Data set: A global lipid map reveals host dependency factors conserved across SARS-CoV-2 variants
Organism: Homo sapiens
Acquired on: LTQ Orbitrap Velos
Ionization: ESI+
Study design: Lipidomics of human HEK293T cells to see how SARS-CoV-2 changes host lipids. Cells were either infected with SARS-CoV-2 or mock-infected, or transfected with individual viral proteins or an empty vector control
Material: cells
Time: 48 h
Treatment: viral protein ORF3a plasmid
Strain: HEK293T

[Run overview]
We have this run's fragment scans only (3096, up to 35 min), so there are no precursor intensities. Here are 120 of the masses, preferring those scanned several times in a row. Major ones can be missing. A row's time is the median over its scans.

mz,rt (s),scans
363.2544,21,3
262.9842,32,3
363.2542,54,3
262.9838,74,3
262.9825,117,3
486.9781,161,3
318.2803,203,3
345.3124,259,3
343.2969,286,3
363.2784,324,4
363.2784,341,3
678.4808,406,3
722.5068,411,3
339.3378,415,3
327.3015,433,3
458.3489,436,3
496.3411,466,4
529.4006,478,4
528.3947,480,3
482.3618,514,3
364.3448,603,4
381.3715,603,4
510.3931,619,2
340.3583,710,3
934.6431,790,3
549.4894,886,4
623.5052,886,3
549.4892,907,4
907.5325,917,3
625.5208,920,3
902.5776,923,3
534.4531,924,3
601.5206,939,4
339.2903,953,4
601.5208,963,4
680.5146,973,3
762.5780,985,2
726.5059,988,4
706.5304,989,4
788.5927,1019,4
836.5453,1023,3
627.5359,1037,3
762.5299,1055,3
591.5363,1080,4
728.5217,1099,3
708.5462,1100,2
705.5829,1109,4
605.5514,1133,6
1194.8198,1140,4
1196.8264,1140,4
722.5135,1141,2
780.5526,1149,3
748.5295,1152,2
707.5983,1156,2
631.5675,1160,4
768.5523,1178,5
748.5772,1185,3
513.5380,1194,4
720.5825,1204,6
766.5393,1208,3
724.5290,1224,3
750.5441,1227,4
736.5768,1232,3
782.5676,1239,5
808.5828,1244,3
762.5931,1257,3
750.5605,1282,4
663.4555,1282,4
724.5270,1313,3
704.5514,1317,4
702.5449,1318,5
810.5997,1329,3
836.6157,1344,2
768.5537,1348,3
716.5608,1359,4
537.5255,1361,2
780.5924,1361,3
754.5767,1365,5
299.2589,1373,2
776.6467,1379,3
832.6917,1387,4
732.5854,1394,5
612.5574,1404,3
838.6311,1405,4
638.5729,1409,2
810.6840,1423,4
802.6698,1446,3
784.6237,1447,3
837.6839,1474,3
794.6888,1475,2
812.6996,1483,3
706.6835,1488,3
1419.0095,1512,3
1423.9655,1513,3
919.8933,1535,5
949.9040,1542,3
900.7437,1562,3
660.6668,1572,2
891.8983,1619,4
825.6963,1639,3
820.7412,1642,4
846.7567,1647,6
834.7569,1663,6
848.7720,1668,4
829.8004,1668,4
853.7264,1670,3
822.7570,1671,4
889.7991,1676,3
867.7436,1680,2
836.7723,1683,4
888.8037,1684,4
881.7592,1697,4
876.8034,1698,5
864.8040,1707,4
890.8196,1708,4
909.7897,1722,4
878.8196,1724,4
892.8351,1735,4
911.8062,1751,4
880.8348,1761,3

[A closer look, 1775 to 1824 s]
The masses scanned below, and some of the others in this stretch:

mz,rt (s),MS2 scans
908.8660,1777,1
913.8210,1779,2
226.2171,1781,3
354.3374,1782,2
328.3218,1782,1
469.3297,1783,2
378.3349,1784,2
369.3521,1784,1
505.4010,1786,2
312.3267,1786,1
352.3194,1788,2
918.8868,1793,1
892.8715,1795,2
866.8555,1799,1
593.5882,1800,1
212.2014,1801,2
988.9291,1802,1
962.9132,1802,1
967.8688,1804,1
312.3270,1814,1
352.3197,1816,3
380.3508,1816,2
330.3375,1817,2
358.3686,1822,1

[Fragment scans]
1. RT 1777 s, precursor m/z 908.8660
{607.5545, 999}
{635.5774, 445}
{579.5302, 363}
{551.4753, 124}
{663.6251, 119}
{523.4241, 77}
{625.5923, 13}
The ion is C57H114NO6+.

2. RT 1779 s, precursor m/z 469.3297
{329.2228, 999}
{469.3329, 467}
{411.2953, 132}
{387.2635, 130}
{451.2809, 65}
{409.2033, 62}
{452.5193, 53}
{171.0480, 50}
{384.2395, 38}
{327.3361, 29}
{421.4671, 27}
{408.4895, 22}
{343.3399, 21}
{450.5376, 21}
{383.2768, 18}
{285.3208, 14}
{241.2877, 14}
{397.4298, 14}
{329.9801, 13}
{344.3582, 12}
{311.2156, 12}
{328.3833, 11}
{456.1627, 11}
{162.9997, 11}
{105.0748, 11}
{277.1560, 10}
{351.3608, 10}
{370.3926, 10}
Best ion formula, uncertain: C28H46NaO4+. A better scan would help confirm this. Some main peaks are unassigned, so the spectrum may be mixed.

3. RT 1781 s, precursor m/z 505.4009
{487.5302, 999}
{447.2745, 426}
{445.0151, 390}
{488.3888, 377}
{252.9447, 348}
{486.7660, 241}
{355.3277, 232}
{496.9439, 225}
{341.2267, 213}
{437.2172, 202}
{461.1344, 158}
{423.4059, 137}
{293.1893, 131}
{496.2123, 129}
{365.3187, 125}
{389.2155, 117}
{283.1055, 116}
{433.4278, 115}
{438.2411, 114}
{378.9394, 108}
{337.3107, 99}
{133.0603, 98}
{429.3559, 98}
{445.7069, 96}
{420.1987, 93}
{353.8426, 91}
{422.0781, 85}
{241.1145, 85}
Best ion formula, uncertain: C30H53N2O4+. A better scan would help confirm this. Some main peaks are unassigned, so the spectrum may be mixed.

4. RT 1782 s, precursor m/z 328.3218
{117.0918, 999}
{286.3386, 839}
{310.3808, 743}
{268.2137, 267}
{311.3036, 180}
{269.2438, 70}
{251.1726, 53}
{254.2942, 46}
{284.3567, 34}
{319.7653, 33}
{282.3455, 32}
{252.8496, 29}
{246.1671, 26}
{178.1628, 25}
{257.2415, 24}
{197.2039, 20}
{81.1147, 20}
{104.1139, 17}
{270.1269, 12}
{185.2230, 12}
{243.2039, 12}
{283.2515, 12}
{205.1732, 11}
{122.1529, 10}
The ion is C20H42NO2+. Some main peaks are unassigned, so the spectrum may be mixed.

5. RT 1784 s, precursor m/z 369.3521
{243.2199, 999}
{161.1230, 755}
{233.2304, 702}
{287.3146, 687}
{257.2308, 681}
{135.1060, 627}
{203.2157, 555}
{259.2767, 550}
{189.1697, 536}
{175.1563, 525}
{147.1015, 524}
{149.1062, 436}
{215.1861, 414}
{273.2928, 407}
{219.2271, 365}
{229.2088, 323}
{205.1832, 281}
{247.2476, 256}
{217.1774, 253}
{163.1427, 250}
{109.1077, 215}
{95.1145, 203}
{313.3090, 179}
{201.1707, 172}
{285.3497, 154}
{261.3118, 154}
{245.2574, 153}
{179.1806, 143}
The ion is C27H45+. A better scan would help confirm this. Some main peaks are unassigned, so the spectrum may be mixed.

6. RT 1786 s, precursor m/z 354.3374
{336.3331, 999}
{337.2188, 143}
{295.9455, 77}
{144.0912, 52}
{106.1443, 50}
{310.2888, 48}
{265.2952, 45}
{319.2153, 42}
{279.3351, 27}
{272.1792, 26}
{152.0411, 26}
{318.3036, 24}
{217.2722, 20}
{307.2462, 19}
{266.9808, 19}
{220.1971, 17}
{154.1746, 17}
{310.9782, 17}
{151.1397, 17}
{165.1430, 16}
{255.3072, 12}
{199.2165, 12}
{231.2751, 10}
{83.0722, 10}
Best ion formula, uncertain: C22H44NO2+. Some main peaks are unassigned, so the spectrum may be mixed.

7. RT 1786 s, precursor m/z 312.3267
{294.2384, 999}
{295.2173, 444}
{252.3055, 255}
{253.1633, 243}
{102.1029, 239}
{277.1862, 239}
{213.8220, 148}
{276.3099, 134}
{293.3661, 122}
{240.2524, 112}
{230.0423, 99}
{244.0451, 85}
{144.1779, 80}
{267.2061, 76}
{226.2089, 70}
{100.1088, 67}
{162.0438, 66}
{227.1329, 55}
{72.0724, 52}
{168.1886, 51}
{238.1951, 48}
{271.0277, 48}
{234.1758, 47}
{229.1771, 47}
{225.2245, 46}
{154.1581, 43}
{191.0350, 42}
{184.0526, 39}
The ion is C20H42NO+. A better scan would help confirm this. Some main peaks are unassigned, so the spectrum may be mixed.

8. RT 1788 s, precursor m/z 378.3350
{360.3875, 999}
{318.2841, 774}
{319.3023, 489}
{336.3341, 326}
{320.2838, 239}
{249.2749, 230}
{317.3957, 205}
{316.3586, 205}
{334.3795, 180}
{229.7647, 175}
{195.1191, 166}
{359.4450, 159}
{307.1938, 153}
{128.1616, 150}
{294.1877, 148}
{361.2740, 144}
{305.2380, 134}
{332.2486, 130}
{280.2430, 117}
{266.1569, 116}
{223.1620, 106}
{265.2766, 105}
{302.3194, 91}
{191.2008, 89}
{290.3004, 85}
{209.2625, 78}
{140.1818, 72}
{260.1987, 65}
The ion is C22H45NNaO2+. This ion alone may not settle the call. Some main peaks are unassigned, so the spectrum may be mixed.

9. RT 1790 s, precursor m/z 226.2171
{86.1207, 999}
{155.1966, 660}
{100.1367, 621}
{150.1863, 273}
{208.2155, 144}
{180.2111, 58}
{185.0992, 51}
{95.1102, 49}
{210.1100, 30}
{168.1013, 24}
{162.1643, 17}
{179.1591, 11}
Best ion formula, uncertain: C14H28NO+. A better scan would help confirm this. Some main peaks are unassigned, so the spectrum may be mixed.

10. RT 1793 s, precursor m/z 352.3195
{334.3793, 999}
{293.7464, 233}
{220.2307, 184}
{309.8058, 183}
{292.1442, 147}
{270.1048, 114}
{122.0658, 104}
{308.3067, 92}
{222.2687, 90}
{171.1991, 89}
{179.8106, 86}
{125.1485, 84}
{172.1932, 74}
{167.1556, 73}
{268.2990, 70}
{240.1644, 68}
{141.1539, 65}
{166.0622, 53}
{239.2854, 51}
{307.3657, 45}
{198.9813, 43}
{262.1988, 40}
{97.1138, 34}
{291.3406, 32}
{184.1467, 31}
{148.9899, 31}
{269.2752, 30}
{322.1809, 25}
Best ion formula, uncertain: C20H43NNaO2+. This ion alone may not settle the call. Some main peaks are unassigned, so the spectrum may be mixed.

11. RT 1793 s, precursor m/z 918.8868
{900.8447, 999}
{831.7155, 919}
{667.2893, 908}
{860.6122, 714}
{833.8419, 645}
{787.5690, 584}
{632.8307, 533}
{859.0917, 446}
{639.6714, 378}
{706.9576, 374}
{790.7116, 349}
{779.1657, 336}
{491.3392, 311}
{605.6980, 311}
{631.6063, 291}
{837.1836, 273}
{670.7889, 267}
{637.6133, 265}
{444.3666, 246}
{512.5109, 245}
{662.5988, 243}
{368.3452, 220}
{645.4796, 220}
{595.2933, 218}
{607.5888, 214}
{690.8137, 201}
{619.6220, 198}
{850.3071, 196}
Best ion formula, uncertain: C59H116NO5+.

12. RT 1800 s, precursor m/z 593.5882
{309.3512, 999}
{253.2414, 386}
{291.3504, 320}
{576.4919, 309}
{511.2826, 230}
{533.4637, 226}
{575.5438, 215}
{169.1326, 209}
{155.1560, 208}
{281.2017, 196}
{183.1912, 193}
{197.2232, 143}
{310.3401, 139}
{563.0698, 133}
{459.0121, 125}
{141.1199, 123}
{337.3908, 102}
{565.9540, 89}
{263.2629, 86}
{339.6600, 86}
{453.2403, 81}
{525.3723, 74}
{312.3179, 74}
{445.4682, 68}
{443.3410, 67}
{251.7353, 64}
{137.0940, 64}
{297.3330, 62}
Best ion formula, uncertain: C39H77O3+. Some main peaks are unassigned, so the spectrum may be mixed.

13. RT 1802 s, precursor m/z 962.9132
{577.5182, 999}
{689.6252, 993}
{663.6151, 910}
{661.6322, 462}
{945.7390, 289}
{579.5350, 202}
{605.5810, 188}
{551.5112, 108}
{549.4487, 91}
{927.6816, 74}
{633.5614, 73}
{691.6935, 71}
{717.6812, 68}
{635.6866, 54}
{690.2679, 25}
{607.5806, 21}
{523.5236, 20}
The ion is C61H120NO6+. A better scan would help confirm this.

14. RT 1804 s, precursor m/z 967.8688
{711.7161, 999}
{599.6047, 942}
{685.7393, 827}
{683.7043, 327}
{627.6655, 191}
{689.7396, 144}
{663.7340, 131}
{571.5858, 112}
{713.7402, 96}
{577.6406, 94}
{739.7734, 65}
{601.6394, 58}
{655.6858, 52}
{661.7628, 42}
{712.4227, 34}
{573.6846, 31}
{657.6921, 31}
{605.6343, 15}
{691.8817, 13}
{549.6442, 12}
Best ion formula, uncertain: C61H116NaO6+. This ion alone may not settle the call.

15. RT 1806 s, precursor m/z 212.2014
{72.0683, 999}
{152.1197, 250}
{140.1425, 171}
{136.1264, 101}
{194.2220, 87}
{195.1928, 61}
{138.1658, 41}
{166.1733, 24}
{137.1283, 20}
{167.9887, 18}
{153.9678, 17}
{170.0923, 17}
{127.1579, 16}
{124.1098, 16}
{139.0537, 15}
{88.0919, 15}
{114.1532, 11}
Best ion formula, uncertain: C13H26NO+. Some main peaks are unassigned, so the spectrum may be mixed.

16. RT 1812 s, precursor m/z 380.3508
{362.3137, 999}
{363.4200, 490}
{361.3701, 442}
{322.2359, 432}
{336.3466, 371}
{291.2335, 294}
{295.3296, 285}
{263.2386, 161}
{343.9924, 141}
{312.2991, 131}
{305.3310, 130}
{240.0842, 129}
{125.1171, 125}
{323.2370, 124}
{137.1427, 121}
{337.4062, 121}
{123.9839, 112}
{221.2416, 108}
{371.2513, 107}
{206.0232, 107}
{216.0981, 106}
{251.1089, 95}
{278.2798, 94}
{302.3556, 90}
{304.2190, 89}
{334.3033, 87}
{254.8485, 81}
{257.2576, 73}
Best ion formula, uncertain: C22H47NNaO2+. This ion alone may not settle the call.

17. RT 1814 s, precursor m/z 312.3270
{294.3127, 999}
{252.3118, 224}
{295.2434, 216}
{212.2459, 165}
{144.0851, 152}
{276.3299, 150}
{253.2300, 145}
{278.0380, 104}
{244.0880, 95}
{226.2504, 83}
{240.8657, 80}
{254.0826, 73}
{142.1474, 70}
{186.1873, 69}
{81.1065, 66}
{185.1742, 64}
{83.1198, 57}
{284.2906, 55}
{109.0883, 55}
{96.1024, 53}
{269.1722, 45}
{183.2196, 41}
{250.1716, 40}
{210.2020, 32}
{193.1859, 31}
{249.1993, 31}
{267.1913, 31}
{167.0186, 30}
Best ion formula, uncertain: C20H42NO+. A better scan would help confirm this. Some main peaks are unassigned, so the spectrum may be mixed.

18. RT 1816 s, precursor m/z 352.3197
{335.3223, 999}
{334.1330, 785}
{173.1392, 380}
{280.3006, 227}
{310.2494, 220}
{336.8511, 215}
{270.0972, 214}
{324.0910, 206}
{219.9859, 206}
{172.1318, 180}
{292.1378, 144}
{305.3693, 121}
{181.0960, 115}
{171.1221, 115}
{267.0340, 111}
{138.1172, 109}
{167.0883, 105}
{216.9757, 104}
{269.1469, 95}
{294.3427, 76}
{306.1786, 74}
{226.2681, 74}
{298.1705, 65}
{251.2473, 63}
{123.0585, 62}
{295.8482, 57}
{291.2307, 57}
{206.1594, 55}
Best ion formula, uncertain: C20H43NNaO2+. This ion alone may not settle the call. Some main peaks are unassigned, so the spectrum may be mixed.

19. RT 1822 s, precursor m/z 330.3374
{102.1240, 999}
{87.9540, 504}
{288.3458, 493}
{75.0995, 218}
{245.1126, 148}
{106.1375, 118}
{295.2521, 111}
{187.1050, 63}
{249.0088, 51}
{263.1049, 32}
Best ion formula, uncertain: C20H44NO2+. Some main peaks are unassigned, so the spectrum may be mixed.

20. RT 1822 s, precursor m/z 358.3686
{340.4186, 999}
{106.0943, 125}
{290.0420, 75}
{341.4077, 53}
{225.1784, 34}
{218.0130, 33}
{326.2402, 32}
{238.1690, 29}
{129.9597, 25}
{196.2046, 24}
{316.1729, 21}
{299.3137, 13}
Best ion formula, uncertain: C22H48NO2+.

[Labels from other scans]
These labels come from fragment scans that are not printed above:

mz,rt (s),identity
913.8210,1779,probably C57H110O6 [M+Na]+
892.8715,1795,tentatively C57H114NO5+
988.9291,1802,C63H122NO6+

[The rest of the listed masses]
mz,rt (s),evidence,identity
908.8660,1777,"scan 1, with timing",probably [M+NH4]+ of the molecule that gives 913.8210 (C57H110O6)
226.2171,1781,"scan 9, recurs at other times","tentatively C14H28NO+ (the spectrum may be mixed) (perhaps background, or a peak's tail)"
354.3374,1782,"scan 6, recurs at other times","tentatively C22H44NO2+ (the spectrum may be mixed) (perhaps background, or a peak's tail)"
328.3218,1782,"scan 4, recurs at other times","probably C20H42NO2+ (the spectrum may be mixed) (perhaps background, or a peak's tail)"
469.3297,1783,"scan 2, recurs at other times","tentatively C28H46NaO4+ (the spectrum may be mixed) (perhaps background, or a peak's tail)"
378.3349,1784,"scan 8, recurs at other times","probably C22H45NNaO2+ (the spectrum may be mixed) (perhaps background, or a peak's tail)"
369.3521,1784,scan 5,probably C27H45+ (the spectrum may be mixed)
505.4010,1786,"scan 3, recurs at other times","tentatively C30H53N2O4+ (the spectrum may be mixed) (perhaps background, or a peak's tail)"
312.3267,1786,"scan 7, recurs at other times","probably C20H42NO+ (the spectrum may be mixed) (perhaps background, or a peak's tail)"
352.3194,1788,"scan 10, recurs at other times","tentatively C20H43NNaO2+ (the spectrum may be mixed) (perhaps background, or a peak's tail)"
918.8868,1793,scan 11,tentatively C59H116NO5+
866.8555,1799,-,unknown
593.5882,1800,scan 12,tentatively C39H77O3+ (the spectrum may be mixed)
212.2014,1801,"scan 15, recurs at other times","tentatively C13H26NO+ (the spectrum may be mixed) (perhaps background, or a peak's tail)"
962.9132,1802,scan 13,probably C61H120NO6+
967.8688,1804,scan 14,tentatively C61H116NaO6+
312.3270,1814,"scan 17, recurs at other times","tentatively C20H42NO+ (the spectrum may be mixed) (perhaps background, or a peak's tail)"
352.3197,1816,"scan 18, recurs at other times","tentatively C20H43NNaO2+ (the spectrum may be mixed) (perhaps background, or a peak's tail)"
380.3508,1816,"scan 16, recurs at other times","tentatively C22H47NNaO2+ (perhaps background, or a peak's tail)"
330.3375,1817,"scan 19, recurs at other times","tentatively C20H44NO2+ (the spectrum may be mixed) (perhaps background, or a peak's tail)"
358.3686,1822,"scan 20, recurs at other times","tentatively C22H48NO2+ (perhaps background, or a peak's tail)"

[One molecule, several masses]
- At 1779 s, 2 masses probably come from one molecule, C57H110O6: 913.8210 [M+Na]+ and 908.8660 [M+NH4]+.